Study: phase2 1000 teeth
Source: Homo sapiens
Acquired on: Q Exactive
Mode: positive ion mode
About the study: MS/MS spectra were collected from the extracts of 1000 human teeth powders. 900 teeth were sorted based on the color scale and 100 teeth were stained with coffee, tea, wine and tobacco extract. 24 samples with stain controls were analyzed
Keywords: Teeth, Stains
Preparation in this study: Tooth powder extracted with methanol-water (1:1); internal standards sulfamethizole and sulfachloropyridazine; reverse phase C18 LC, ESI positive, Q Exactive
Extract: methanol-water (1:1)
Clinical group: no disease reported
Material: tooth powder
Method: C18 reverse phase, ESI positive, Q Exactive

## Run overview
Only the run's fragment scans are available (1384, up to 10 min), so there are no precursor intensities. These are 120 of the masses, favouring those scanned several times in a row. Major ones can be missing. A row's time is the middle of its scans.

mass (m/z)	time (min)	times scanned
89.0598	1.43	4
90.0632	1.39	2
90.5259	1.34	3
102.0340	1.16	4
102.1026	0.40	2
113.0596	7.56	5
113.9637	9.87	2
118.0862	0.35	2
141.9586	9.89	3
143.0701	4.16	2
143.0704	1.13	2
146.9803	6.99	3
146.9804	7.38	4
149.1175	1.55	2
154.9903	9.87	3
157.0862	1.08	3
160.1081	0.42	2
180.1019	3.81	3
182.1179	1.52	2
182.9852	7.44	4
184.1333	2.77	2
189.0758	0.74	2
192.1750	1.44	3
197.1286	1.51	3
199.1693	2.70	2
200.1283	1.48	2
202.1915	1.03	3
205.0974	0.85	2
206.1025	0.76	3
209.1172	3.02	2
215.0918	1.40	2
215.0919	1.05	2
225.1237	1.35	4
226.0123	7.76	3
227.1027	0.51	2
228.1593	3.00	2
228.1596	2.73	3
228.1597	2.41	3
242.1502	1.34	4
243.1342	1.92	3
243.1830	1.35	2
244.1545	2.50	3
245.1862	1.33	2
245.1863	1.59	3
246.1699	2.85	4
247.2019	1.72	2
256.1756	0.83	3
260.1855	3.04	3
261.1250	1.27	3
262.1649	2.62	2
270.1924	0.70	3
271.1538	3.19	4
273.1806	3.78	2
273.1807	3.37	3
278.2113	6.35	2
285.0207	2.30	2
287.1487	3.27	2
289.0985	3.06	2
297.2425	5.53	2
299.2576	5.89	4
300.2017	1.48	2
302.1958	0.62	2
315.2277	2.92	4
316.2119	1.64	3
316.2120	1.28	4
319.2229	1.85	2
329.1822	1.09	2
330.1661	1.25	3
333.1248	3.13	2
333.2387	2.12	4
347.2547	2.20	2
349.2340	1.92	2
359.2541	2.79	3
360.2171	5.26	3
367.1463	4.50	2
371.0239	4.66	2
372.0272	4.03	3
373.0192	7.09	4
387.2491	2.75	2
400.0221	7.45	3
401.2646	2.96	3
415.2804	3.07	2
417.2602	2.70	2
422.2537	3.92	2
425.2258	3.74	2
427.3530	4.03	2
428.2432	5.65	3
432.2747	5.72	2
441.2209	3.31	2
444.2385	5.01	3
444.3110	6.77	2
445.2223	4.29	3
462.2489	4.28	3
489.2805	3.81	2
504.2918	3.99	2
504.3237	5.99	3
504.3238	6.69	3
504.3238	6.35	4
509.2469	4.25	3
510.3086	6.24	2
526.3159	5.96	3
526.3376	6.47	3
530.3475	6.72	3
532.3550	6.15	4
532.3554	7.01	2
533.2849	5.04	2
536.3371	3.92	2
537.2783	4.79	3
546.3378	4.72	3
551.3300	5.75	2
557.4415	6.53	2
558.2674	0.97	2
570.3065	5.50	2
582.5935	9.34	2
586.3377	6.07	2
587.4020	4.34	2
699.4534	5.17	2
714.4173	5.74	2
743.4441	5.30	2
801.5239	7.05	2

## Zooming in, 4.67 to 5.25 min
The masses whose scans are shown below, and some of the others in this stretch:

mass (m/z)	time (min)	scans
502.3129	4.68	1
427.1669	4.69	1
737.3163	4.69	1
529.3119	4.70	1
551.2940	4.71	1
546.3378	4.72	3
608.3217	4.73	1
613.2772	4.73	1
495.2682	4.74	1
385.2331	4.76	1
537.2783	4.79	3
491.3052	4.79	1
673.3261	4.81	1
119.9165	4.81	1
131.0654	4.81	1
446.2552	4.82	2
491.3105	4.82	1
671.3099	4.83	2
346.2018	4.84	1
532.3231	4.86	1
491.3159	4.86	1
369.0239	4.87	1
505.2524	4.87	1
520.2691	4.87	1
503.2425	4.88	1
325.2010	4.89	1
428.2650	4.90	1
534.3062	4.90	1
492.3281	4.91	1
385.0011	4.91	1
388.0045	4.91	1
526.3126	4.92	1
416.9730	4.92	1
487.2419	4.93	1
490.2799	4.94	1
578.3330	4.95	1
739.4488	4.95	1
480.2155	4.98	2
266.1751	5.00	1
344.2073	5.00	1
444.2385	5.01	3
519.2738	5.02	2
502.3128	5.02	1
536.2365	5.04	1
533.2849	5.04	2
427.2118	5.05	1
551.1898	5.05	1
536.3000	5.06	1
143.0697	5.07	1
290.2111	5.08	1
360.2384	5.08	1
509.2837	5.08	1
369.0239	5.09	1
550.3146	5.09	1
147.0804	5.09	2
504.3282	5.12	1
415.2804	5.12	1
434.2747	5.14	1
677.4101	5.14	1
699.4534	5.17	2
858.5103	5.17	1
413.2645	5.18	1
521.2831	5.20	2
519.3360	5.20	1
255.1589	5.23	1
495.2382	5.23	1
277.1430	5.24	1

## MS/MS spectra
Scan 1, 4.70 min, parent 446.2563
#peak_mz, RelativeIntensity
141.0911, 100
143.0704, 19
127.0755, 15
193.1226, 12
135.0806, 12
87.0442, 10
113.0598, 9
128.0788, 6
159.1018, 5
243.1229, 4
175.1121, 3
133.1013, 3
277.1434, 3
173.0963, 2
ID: Best ion formula, uncertain: C25H36NO6+. A better scan would help confirm this. Estimated probability 0.73.
Assigned peaks: 87.0442 = C4H7O2+; 113.0598 = C6H9O2+; 127.0755 = C7H11O2+; 135.0806 = C9H11O+; 141.0911 = C8H13O2+; 143.0704 = C7H11O3+; 159.1018 = C8H15O3+; 193.1226 = C12H17O2+; 243.1229 = C12H19O5+
Ranked candidates for C25H32O6 [M+NH4]+: Cc1ccc(C2OC(C(O)CO)C3OC(c4ccc(C)c(C)c4)OC(C)C3O2)cc1C: 0.08; Cc1ccc(C2OC3COC(c4ccc(C(C)C)cc4)OC3C(C(O)CO)O2)cc1C: 0.06; Cc1ccc(C2OCC3OC(c4ccc(C(C)C)cc4)OC(C(O)CO)C3O2)cc1C: 0.03; other: 0.83

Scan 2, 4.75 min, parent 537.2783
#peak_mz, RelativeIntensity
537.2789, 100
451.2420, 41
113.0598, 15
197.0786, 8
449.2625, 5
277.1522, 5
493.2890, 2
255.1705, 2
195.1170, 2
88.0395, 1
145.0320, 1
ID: Likely formula C25H42N2O9 ([M+Na]+, ion C25H42N2NaO9+). Estimated probability 0.94. Class: Carboxylic acids and derivatives.
Assigned peaks: 113.0598 = C6H9O2+; 195.1170 = C15H15+; 197.0786 = C8H14NaO4+; 255.1705 = C13H23N2O3+; 277.1522 = C13H22N2NaO3+; 449.2625 = C22H38N2NaO6+; 493.2890 = C24H42N2NaO7+; 537.2789 = precursor

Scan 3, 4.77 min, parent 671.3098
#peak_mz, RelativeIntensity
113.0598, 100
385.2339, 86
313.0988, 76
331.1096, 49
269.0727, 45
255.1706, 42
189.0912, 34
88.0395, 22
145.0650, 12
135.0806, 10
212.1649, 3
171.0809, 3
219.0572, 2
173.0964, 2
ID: Fragments with one fitting formula: 135.0806 C9H11O+, 113.0598 C6H9O2+, 88.0395 C3H6NO2+.

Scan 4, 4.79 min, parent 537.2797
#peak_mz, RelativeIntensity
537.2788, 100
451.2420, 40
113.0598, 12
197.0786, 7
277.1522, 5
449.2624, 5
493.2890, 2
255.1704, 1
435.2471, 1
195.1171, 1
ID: Likely formula C25H42N2O9 ([M+Na]+, ion C25H42N2NaO9+). Estimated probability 0.94.
Assigned peaks: 113.0598 = C6H9O2+; 197.0786 = C8H14NaO4+; 277.1522 = C13H22N2NaO3+; 449.2624 = C22H38N2NaO6+; 493.2890 = C24H42N2NaO7+; 537.2788 = precursor

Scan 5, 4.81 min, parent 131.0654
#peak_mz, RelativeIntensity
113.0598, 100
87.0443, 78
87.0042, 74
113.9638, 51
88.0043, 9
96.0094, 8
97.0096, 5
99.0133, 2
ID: No annotation.

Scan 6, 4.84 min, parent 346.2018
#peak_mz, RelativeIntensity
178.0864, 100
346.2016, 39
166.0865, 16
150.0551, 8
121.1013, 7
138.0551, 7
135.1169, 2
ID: Ion formula C20H28NO4+; adduct and structure open. Estimated probability 1.00. Class: Benzene and substituted derivatives.
Assigned peaks: 121.1013 = C9H13+; 138.0551 = C7H8NO2+; 150.0551 = C8H8NO2+; 166.0865 = C9H12NO2+; 178.0864 = C10H12NO2+; 346.2016 = precursor

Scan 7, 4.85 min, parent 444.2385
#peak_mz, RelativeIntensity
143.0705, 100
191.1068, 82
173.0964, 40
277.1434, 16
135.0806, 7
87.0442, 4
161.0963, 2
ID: [M+NH4]+ of C25H30O6, probably C=C(C)C(=O)OCC(O)COc1ccc(C(C)(C)c2ccc(OCC3CO3)cc2)cc1. Estimated probability 0.73. Class: Benzene and substituted derivatives.
Assigned peaks: 87.0442 = C4H7O2+ (piece *OC(=O)C(=C)C); 135.0806 = C9H11O+; 143.0705 = C7H11O3+ (piece *CC(O)COC(=O)C(=C)C); 173.0964 = C12H13O+; 191.1068 = C12H15O2+ (piece *C(C)(C)c1ccc(OCC2CO2)cc1); 277.1434 = C16H21O4+ (piece *C(C)(C)c1ccc(OCC(O)COC(=O)C(=C)C)cc1)
Ranked candidates for C25H30O6 [M+NH4]+: C=C(C)C(=O)OCC(O)COc1ccc(C(C)(C)c2ccc(OCC3CO3)cc2)cc1: 0.73; other: 0.27

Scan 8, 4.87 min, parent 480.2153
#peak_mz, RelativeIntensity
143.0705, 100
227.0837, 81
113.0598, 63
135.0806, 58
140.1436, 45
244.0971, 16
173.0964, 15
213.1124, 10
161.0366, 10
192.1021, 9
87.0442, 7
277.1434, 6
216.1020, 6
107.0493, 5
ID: Ion formula C25H35ClNO6+; adduct and structure open. Estimated probability 0.97. Class: Benzene and substituted derivatives.
Assigned peaks: 87.0442 = C4H7O2+; 107.0493 = C7H7O+; 113.0598 = C6H9O2+; 135.0806 = C9H11O+; 143.0705 = C7H11O3+; 161.0366 = C7H10ClO2+; 173.0964 = C12H13O+; 192.1021 = C11H14NO2+; 213.1124 = C11H17O4+; 216.1020 = C13H14NO2+; 227.0837 = C12H16ClO2+; 244.0971 = C14H14NO3+; 277.1434 = C16H21O4+

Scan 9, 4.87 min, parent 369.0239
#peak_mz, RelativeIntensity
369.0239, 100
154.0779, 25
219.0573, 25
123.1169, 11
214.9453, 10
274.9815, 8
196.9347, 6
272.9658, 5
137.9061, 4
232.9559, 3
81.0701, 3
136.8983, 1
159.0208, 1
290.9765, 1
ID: Likely inorganic or metal-containing ion. A better scan would help confirm this. Estimated probability 0.78.

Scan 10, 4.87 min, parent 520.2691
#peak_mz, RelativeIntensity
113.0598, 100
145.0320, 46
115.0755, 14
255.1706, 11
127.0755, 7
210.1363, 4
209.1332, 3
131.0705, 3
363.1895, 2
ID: Fragments with one fitting formula: 127.0755 C7H11O2+, 115.0755 C6H11O2+, 113.0598 C6H9O2+.

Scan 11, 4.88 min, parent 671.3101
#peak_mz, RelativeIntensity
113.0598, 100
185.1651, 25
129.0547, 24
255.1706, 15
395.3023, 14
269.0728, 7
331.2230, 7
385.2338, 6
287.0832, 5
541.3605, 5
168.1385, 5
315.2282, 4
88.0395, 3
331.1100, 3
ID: Fragments with one fitting formula: 168.1385 C10H18NO+, 129.0547 C6H9O3+, 113.0598 C6H9O2+.

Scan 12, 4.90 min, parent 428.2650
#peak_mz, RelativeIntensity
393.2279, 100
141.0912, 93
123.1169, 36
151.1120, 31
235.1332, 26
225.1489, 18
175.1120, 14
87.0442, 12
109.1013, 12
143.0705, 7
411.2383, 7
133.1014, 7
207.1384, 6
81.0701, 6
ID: Best ion formula, uncertain: C22H38NO7+. Estimated probability 0.84.
Assigned peaks: 81.0701 = C6H9+; 87.0442 = C4H7O2+; 109.1013 = C8H13+; 123.1169 = C9H15+; 133.1014 = C10H13+; 141.0912 = C8H13O2+; 143.0705 = C7H11O3+; 151.1120 = C10H15O+; 175.1120 = C12H15O+; 207.1384 = C13H19O2+; 225.1489 = C13H21O3+; 235.1332 = C14H19O3+; 393.2279 = C22H33O6+; 411.2383 = C22H35O7+

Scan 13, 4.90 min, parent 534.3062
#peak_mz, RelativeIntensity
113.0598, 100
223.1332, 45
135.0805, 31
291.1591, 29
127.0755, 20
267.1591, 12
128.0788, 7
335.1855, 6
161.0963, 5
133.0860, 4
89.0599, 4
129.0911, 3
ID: Likely formula C29H40O8 ([M+NH4]+, ion C29H44NO8+). Estimated probability 0.94. Class: Benzene and substituted derivatives.
Assigned peaks: 113.0598 = C6H9O2+; 127.0755 = C7H11O2+; 135.0805 = C9H11O+; 161.0963 = C11H13O+; 223.1332 = C13H19O3+; 267.1591 = C15H23O4+; 291.1591 = C17H23O4+; 335.1855 = C19H27O5+
Ranked candidates for C29H40O8 [M+NH4]+: C=C(C)C(=O)OCCOCCOc1ccc(C(C)(C)c2ccc(OCCOCCOCCO)cc2)cc1 (in silico): 0.21; other: 0.79

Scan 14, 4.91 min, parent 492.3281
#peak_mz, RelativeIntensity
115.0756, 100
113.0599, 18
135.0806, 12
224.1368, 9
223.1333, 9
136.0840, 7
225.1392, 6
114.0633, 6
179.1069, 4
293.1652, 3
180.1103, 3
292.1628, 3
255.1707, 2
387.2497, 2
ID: Fragments with one fitting formula: 135.0806 C9H11O+, 115.0756 C6H11O2+, 113.0599 C6H9O2+.

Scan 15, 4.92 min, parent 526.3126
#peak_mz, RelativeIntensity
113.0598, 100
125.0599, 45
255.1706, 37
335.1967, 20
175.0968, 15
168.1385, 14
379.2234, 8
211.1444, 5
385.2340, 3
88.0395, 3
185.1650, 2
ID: Ranked ion formulas (unconfirmed): C26H44N3O8+ 0.36. Fragments with one fitting formula: 168.1385 C10H18NO+, 125.0599 C7H9O2+, 113.0598 C6H9O2+.

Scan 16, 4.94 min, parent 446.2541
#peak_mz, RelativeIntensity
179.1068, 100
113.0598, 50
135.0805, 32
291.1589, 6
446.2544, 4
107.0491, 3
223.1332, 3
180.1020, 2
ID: Likely formula C25H32O6 ([M+NH4]+, ion C25H36NO6+). Estimated probability 0.99. Class: Benzene and substituted derivatives.
Assigned peaks: 113.0598 = C6H9O2+; 135.0805 = C9H11O+; 179.1068 = C11H15O2+; 291.1589 = C17H23O4+; 446.2544 = precursor
Ranked candidates for C25H32O6 [M+NH4]+: C=C(C)C(=O)OCCOCCOc1ccc(C(C)(C)c2ccc(OCCO)cc2)cc1: 0.46; other: 0.54

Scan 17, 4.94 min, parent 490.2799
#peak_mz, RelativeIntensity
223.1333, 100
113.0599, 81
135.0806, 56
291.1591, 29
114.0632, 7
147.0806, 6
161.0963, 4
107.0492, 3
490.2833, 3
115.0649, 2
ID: Likely formula C27H36O7 ([M+NH4]+, ion C27H40NO7+). Estimated probability 0.96.
Assigned peaks: 113.0599 = C6H9O2+; 135.0806 = C9H11O+; 147.0806 = C10H11O+; 223.1333 = C13H19O3+; 291.1591 = C17H23O4+; 490.2833 = precursor

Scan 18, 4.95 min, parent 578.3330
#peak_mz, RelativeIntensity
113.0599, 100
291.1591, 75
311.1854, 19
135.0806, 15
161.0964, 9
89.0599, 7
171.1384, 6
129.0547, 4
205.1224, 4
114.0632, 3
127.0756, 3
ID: Likely formula C31H44O9 ([M+NH4]+, ion C31H48NO9+). Estimated probability 0.93.
Assigned peaks: 113.0599 = C6H9O2+; 129.0547 = C6H9O3+; 135.0806 = C9H11O+; 161.0964 = C11H13O+; 171.1384 = C10H19O2+; 205.1224 = C13H17O2+; 291.1591 = C17H23O4+; 311.1854 = C17H27O5+
Ranked candidates for C31H44O9 [M+NH4]+: C=C(C)C(=O)OCCOCCOc1ccc(C(C)(C)c2ccc(OCCOCCOCCOCCO)cc2)cc1 (in silico): 0.19; other: 0.81

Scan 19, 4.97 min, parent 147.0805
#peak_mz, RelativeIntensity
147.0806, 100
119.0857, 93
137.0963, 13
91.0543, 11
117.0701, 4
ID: Ion formula C10H11O+; adduct and structure open. Estimated probability 1.00. Class: Benzene and substituted derivatives.
Assigned peaks: 91.0543 = C7H7+; 117.0701 = C9H9+; 119.0857 = C9H11+; 147.0806 = precursor

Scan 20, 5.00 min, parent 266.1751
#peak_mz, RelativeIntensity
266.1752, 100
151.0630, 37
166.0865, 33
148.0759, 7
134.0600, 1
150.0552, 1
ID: Likely formula C15H23NO3 ([M+H]+, ion C15H24NO3+). Estimated probability 1.00. Class: Benzene and substituted derivatives.
Assigned peaks: 148.0759 = C9H10NO+; 151.0630 = C8H9NO2+•; 166.0865 = C9H12NO2+; 266.1752 = precursor
Ranked candidates for C15H23NO3 [M+H]+: 2-butoxyethyl 4-(dimethylamino)benzoate, CCCCOCCOC(=O)c1ccc(N(C)C)cc1: 0.46; 6-hydroxyhexyl 4-(dimethylamino)benzoate, CN(C)c1ccc(C(=O)OCCCCCCO)cc1: 0.23; other: 0.31

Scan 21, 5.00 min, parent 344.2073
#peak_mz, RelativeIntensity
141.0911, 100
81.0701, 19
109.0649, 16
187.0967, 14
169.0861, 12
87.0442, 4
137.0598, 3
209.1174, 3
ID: Best ion formula, uncertain: C17H30NO6+. Estimated probability 0.90.
Assigned peaks: 81.0701 = C6H9+; 109.0649 = C7H9O+; 141.0911 = C8H13O2+; 169.0861 = C9H13O3+; 187.0967 = C9H15O4+

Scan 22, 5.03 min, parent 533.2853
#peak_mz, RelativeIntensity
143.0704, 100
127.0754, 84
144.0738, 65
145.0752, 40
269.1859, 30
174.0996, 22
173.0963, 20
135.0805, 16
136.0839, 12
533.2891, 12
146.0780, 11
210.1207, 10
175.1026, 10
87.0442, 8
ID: Fragments with one fitting formula: 143.0704 C7H11O3+, 87.0442 C4H7O2+.

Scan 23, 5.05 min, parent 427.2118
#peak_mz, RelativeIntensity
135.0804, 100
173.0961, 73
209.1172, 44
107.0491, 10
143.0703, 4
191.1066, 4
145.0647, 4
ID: Comes out with scan 7, and together they fit one molecule, C25H30O6, as [M+NH4]+ there and [M+H]+ here. The ion is then C25H31O6+.
Assigned peaks: 107.0491 = C7H7O+; 135.0804 = C9H11O+; 143.0703 = C7H11O3+; 173.0961 = C12H13O+; 209.1172 = C12H17O3+

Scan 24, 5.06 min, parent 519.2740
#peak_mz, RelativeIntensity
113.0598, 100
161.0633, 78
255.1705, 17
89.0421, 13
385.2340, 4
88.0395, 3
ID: Ranked ion formulas (unconfirmed): C24H43N2O8S+ 0.17. Fragments with one fitting formula: 113.0598 C6H9O2+.

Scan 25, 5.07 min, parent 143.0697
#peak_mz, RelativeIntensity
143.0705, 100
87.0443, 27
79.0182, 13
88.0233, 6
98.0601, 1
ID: Ion formula C7H11O3+; adduct and structure open. Possibly formed in the source. Estimated probability 1.00.
Assigned peaks: 79.0182 = C5H3O+; 87.0443 = C4H7O2+; 143.0705 = precursor

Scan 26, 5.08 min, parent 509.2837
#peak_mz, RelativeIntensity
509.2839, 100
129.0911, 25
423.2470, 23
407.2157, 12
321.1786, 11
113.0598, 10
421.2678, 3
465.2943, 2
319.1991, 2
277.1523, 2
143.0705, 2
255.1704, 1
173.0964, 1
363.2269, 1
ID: Likely formula C24H42N2O8 ([M+Na]+, ion C24H42N2NaO8+). Estimated probability 0.90.
Assigned peaks: 113.0598 = C6H9O2+; 129.0911 = C7H13O2+; 143.0705 = C7H11O3+; 255.1704 = C13H23N2O3+; 277.1523 = C13H22N2NaO3+; 319.1991 = C16H28N2NaO3+; 321.1786 = C15H26N2NaO4+; 407.2157 = C19H32N2NaO6+; 421.2678 = C21H38N2NaO5+; 423.2470 = C20H36N2NaO6+; 465.2943 = C23H42N2NaO6+; 509.2839 = precursor

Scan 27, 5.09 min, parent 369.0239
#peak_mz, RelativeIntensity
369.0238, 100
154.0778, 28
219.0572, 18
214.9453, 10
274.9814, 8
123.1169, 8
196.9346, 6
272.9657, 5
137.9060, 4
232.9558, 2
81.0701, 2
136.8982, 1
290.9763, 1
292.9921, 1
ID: Likely inorganic or metal-containing ion. A better scan would help confirm this. Estimated probability 0.78.

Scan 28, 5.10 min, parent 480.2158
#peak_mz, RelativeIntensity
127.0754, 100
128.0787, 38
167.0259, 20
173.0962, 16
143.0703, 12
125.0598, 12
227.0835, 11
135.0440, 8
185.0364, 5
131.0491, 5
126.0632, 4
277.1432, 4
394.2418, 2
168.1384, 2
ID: Likely formula C25H31ClO6 ([M+NH4]+, ion C25H35ClNO6+). Estimated probability 0.88. Class: Benzene and substituted derivatives. A better scan would help confirm this.
Assigned peaks: 125.0598 = C7H9O2+; 127.0754 = C7H11O2+; 131.0491 = C9H7O+; 135.0440 = C8H7O2+; 143.0703 = C7H11O3+; 167.0259 = C9H8ClO+; 173.0962 = C12H13O+; 185.0364 = C9H10ClO2+; 227.0835 = C12H16ClO2+
Ranked candidates for C25H31ClO6 [M+NH4]+: C=C(C)C(=O)OCC(O)COc1ccc(C(C)(C)c2ccc(OCC(O)CCl)cc2)cc1 (in silico): 0.17; other: 0.83

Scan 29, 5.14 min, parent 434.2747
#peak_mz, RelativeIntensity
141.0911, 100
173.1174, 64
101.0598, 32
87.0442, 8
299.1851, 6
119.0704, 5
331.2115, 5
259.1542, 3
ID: Best ion formula, uncertain: C21H40NO8+. Estimated probability 0.70.
Assigned peaks: 87.0442 = C4H7O2+; 101.0598 = C5H9O2+; 119.0704 = C5H11O3+; 141.0911 = C8H13O2+; 173.1174 = C9H17O3+; 299.1851 = C16H27O5+; 331.2115 = C17H31O6+
Ranked candidates for C21H36O8 [M+NH4]+: CCCCC(O)C=CC(=O)OC1C(C)OC(C)(C(O)C(C)C(=O)OC)C(O)C1C: 0.14; 4-O-Methylbotcinolide, CCCCC(O)C=CC(=O)OC1C(C)OC(=O)C(C)C(O)C(C)(OC)C(O)C1C: 0.07; other: 0.79

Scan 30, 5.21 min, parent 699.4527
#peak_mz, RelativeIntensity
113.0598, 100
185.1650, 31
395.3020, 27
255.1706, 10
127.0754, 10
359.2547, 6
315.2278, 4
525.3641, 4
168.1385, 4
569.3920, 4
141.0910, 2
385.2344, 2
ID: Best ion formula, uncertain: C35H63N4O10+. Estimated probability 0.51.
Assigned peaks: 113.0598 = C6H9O2+; 127.0754 = C7H11O2+; 185.1650 = C10H21N2O+; 255.1706 = C13H23N2O3+; 315.2278 = C16H31N2O4+; 359.2547 = C18H35N2O5+

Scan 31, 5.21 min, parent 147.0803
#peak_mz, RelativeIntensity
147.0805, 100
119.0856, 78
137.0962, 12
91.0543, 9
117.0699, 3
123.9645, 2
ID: Ion formula C10H11O+; adduct and structure open. Estimated probability 1.00.
Assigned peaks: 91.0543 = C7H7+; 117.0699 = C9H9+; 119.0856 = C9H11+; 147.0805 = precursor

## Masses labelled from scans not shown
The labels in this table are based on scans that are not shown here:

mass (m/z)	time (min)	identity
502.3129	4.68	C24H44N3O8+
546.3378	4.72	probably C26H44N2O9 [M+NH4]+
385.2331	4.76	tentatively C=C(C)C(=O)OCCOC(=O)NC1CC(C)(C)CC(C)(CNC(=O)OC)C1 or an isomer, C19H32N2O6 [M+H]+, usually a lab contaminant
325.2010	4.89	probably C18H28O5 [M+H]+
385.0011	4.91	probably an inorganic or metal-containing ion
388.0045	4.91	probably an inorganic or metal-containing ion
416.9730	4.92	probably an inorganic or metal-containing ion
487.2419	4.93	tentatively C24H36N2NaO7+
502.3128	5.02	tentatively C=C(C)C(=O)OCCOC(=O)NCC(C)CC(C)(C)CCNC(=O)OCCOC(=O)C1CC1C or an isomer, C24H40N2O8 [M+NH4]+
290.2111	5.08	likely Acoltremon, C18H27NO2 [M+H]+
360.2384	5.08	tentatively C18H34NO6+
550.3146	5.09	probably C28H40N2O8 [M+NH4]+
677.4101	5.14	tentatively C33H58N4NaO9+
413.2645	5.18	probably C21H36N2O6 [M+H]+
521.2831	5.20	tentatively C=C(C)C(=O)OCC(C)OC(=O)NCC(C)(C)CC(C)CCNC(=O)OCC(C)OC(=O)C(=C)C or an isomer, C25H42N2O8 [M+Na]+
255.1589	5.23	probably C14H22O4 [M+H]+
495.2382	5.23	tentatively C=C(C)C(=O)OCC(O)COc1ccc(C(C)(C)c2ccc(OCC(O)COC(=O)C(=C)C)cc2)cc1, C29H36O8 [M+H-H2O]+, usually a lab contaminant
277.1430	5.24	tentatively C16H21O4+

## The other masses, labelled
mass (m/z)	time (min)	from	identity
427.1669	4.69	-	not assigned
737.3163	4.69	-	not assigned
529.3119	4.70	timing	probably [M+H]+ of the molecule that gives 546.3378 (C26H44N2O9)
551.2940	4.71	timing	probably [M+Na]+ of the molecule that gives 546.3378 (C26H44N2O9)
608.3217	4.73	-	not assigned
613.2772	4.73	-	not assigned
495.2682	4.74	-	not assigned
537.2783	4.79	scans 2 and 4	probably C25H42N2O9 [M+Na]+
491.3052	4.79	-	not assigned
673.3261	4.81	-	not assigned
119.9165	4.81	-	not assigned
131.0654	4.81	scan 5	not assigned
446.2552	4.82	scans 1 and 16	probably C25H32O6 [M+NH4]+
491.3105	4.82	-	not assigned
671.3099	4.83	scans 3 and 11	not assigned
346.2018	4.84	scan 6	C20H28NO4+
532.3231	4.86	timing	probably [M+NH4]+ of the molecule that gives 537.2783 (C25H42N2O9)
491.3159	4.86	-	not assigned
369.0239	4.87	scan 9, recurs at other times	probably an inorganic or metal-containing ion (perhaps background, or a peak's tail)
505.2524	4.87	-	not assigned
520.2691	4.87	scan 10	not assigned
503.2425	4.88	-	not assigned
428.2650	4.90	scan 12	tentatively C22H38NO7+
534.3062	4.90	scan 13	probably C29H40O8 [M+NH4]+
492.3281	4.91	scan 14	not assigned
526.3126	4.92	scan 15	not assigned
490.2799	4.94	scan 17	probably C27H36O7 [M+NH4]+
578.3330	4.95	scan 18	probably C31H44O9 [M+NH4]+
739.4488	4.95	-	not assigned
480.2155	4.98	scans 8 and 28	probably C25H31ClO6 [M+NH4]+
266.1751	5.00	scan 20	probably C15H23NO3 [M+H]+
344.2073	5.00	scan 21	tentatively C17H30NO6+
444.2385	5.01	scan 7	likely C=C(C)C(=O)OCC(O)COc1ccc(C(C)(C)c2ccc(OCC3CO3)cc2)cc1, C25H30O6 [M+NH4]+
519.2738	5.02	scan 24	not assigned
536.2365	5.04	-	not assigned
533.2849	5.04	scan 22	not assigned
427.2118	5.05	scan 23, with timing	probably [M+H]+ of the molecule that gives 444.2385 (C25H30O6)
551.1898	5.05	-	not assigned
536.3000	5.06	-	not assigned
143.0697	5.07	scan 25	C7H11O3+
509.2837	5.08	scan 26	probably C24H42N2O8 [M+Na]+
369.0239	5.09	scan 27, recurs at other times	probably an inorganic or metal-containing ion (perhaps background, or a peak's tail)
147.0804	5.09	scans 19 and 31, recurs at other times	C10H11O+ (perhaps background, or a peak's tail)
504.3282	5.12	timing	probably [M+NH4]+ of the molecule that gives 509.2837 (C24H42N2O8)
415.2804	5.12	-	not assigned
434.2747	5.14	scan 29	tentatively C21H40NO8+
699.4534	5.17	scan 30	tentatively C35H63N4O10+
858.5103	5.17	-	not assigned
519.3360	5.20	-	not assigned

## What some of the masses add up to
- At 4.72 min, 3 masses probably come from one molecule, C26H44N2O9: 546.3378 [M+NH4]+, 529.3119 [M+H]+ and 551.2940 [M+Na]+.
- At 4.79 min, 2 masses probably come from one molecule, C25H42N2O9: 537.2783 [M+Na]+ and 532.3231 [M+NH4]+.
- At 5.01 min, 2 masses probably come from one molecule, likely C=C(C)C(=O)OCC(O)COc1ccc(C(C)(C)c2ccc(OCC3CO3)cc2)cc1 (C25H30O6): 444.2385 [M+NH4]+ and 427.2118 [M+H]+.
- At 5.08 min, 2 masses probably come from one molecule, C24H42N2O8: 509.2837 [M+Na]+ and 504.3282 [M+NH4]+.